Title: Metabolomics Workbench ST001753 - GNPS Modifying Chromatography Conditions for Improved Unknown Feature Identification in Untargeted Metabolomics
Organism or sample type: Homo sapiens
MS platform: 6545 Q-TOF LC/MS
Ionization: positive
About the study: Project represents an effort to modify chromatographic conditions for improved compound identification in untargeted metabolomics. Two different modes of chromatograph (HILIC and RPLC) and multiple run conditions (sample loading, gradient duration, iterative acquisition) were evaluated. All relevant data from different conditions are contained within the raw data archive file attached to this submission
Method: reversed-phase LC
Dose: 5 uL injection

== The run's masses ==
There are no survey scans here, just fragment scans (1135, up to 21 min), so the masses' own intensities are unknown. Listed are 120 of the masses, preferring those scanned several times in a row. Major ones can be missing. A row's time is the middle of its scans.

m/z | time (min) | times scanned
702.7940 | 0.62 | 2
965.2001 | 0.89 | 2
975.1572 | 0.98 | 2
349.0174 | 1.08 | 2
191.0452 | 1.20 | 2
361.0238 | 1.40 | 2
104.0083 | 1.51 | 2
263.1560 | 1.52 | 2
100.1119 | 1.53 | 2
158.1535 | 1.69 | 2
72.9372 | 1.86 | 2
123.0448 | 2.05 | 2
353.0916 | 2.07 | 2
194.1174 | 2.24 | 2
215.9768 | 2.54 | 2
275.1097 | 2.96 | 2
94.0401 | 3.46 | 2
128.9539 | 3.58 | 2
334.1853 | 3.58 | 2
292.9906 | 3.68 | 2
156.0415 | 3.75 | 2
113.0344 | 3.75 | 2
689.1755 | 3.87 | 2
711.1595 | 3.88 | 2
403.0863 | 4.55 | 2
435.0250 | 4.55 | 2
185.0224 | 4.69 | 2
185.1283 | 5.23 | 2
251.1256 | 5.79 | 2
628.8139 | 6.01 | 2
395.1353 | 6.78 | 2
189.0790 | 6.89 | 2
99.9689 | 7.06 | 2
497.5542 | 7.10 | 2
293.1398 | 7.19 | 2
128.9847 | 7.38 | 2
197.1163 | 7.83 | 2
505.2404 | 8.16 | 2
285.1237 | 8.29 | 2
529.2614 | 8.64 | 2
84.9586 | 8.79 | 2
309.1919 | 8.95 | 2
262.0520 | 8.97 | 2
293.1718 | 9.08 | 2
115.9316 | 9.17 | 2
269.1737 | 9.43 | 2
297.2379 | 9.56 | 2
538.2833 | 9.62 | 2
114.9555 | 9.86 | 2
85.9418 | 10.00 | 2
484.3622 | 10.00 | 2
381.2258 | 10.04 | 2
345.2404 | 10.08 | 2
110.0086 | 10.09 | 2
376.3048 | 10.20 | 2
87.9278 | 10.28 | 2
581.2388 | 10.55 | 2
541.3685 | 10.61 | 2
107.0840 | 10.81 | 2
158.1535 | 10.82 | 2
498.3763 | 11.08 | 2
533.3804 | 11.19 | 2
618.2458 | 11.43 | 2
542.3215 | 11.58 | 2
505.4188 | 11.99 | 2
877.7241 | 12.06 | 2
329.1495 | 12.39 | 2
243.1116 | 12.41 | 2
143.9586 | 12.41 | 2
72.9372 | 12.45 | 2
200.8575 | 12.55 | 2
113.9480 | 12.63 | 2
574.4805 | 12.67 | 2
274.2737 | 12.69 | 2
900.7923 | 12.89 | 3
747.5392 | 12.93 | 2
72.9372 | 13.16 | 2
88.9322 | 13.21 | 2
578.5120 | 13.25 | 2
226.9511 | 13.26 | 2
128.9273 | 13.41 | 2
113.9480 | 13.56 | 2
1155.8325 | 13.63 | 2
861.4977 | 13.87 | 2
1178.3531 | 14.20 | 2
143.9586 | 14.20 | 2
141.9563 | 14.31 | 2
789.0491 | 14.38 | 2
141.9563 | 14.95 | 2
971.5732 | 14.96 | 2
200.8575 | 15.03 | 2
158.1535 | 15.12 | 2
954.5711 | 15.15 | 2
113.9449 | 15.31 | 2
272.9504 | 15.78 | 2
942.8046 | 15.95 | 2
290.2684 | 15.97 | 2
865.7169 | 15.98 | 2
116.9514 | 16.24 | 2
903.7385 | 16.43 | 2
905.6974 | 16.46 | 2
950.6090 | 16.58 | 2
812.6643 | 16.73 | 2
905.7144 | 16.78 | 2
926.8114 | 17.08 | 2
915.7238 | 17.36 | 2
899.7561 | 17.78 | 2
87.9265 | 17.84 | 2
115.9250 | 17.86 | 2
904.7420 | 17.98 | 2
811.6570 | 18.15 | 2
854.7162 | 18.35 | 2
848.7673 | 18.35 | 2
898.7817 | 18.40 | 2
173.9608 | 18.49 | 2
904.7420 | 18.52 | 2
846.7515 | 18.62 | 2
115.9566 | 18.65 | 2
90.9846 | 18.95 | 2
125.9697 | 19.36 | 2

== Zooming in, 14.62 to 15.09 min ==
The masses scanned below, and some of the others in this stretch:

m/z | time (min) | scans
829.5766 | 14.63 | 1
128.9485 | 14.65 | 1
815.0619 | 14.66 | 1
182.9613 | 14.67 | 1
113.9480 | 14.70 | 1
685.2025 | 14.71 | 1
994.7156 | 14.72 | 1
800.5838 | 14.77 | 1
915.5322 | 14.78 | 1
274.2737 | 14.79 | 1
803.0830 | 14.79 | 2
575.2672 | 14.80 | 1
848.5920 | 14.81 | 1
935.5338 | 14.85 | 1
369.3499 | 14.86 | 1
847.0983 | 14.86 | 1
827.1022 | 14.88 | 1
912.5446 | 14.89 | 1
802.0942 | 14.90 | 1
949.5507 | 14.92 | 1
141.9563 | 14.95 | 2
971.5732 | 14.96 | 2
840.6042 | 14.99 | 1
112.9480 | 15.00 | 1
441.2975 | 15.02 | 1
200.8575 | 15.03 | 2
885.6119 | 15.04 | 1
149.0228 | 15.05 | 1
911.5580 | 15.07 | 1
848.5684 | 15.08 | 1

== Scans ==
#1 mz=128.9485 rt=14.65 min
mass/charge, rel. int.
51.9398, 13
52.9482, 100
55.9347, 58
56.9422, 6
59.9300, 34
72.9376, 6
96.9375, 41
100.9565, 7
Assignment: Reads as inorganic or metal-containing ion. Confidence 0.80.

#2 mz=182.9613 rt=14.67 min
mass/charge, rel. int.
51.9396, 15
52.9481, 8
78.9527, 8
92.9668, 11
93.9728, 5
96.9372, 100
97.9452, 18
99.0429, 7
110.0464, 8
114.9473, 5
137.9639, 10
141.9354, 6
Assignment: Reads as inorganic or metal-containing ion. Confidence 0.80.

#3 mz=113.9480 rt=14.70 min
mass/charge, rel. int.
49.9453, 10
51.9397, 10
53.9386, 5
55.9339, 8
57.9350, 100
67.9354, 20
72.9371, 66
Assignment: Reads as inorganic or metal-containing ion. Confidence 0.80.

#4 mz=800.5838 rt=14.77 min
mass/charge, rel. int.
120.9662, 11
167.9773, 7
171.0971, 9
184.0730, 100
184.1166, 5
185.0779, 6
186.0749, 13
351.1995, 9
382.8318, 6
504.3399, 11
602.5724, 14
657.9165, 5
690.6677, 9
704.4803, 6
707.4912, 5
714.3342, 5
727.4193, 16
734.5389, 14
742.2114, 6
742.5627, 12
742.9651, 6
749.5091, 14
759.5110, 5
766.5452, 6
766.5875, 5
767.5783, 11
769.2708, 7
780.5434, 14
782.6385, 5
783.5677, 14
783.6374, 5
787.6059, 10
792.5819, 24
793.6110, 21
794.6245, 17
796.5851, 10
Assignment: A weak lead: PC 36:3;O, C44H82NO9P, [M+H]+.

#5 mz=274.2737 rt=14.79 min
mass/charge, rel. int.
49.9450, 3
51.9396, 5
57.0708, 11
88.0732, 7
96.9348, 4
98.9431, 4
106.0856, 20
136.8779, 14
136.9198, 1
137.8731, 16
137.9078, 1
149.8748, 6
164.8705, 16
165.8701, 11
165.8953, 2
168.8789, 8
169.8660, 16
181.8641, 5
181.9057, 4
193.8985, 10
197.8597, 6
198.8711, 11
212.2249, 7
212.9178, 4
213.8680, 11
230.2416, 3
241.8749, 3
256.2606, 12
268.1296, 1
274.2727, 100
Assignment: Ion formula C16H36NO2+; adduct and structure open.

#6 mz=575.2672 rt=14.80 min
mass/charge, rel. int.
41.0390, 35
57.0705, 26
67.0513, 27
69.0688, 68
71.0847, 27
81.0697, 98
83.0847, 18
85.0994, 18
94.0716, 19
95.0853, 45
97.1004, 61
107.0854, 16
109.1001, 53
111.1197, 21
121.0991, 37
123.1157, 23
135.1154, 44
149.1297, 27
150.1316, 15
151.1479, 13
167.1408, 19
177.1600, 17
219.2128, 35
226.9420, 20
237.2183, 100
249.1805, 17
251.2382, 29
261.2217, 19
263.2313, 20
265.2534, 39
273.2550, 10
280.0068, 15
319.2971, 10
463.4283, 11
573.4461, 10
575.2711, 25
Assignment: Low-mass fragments fit 151.1479 C11H19+, 107.0854 C8H11+, 97.1004 C7H13+, 95.0853 C7H11+, 83.0847 C6H11+, 81.0697 C6H9+, 71.0847 C5H11+, 69.0688 C5H9+, 57.0705 C4H9+, 41.0390 C3H5+. Tentative formulas, best first: C25H44NaO13+, score 0.21. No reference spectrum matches.

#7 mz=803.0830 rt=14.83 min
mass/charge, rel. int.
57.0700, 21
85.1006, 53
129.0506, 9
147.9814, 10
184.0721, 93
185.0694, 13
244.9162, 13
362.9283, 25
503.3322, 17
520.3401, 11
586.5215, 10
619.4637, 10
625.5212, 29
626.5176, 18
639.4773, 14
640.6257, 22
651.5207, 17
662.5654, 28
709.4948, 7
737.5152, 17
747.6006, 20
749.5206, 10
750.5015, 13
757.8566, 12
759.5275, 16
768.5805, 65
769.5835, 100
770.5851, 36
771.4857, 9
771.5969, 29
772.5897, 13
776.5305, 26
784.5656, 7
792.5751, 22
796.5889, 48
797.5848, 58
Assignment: Low-mass fragments fit 85.1006 C6H13+, 57.0700 C4H9+. No formula scored well. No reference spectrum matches.

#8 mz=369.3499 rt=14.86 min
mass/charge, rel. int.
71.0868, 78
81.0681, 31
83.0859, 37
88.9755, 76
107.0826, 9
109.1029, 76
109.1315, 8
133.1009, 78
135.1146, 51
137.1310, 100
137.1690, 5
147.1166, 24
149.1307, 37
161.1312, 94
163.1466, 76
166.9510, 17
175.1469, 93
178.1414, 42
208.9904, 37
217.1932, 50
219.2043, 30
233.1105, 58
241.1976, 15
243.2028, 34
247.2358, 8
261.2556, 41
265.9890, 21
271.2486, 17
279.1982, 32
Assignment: Ion formula probably C27H45+. This spectrum alone may not be enough to confirm it.

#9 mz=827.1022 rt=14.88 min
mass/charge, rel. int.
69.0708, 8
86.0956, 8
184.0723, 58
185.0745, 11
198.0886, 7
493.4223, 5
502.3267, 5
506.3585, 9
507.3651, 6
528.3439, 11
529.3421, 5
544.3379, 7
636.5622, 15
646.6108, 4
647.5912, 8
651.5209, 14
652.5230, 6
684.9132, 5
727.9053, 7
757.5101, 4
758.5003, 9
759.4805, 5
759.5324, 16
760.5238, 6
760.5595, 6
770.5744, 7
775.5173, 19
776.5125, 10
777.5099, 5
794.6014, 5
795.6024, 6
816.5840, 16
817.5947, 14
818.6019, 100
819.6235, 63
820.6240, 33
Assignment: Low-mass fragments fit 86.0956 C5H12N+, 69.0708 C5H9+. No formula scored well. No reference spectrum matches.

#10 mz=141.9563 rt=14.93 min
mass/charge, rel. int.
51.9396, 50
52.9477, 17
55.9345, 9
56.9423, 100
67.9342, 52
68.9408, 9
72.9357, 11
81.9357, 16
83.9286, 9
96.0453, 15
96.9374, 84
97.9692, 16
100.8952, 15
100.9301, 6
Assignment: Reads as inorganic or metal-containing ion. Confidence 0.80.

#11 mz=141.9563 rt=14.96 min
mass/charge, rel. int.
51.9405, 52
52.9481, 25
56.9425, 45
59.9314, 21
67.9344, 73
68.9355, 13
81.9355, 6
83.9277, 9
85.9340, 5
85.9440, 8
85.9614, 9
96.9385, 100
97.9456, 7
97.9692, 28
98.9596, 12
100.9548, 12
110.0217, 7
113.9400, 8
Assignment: Reads as inorganic or metal-containing ion. Confidence 0.80.

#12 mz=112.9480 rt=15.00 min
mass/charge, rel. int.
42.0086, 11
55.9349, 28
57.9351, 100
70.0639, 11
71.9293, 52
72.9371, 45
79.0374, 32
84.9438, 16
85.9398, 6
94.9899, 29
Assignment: Reads as inorganic or metal-containing ion. Confidence 0.80.

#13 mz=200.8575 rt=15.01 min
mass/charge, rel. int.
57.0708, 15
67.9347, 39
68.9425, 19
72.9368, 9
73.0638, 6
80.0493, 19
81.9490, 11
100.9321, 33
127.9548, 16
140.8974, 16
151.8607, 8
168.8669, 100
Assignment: Reads as inorganic or metal-containing ion. Confidence 0.80.

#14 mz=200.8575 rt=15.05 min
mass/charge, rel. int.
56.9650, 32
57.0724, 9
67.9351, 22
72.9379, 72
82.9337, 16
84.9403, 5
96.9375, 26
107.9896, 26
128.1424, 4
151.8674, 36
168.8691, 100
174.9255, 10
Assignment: Reads as inorganic or metal-containing ion. This scan alone may not settle the call. Confidence 0.78.

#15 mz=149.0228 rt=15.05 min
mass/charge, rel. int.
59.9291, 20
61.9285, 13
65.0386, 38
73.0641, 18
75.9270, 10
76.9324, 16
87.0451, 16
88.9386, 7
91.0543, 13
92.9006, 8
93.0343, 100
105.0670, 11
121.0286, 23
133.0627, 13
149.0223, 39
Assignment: Ion formula C8H5O3+; adduct and structure open. Confidence 0.98.
Annotated peaks: 149.0223 C8H5O3+ precursor | 121.0286 C7H5O2+ (CO lost) | 93.0343 C6H5O+ (C2O2 lost) | 65.0386 C5H5+ (C3O3 lost)

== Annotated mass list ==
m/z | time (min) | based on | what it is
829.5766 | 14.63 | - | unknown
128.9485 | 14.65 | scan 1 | probably an inorganic or metal-containing ion
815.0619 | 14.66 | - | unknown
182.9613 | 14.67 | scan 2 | probably an inorganic or metal-containing ion
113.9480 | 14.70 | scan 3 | probably an inorganic or metal-containing ion
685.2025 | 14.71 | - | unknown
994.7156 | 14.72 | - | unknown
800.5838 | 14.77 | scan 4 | tentatively PC 36:3;O, C44H82NO9P [M+H]+
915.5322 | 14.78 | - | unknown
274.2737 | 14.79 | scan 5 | probably C16H36NO2+
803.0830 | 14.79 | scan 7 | unknown
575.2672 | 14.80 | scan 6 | unknown
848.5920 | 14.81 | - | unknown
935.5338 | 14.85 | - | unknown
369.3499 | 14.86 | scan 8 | tentatively C27H45+
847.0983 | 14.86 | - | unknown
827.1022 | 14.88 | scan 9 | unknown
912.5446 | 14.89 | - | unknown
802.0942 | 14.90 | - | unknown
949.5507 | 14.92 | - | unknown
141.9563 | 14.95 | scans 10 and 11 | probably an inorganic or metal-containing ion
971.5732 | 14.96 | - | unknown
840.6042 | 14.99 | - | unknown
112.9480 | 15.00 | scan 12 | probably an inorganic or metal-containing ion
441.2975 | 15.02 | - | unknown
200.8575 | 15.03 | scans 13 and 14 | probably an inorganic or metal-containing ion
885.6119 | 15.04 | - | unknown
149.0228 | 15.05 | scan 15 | C8H5O3+
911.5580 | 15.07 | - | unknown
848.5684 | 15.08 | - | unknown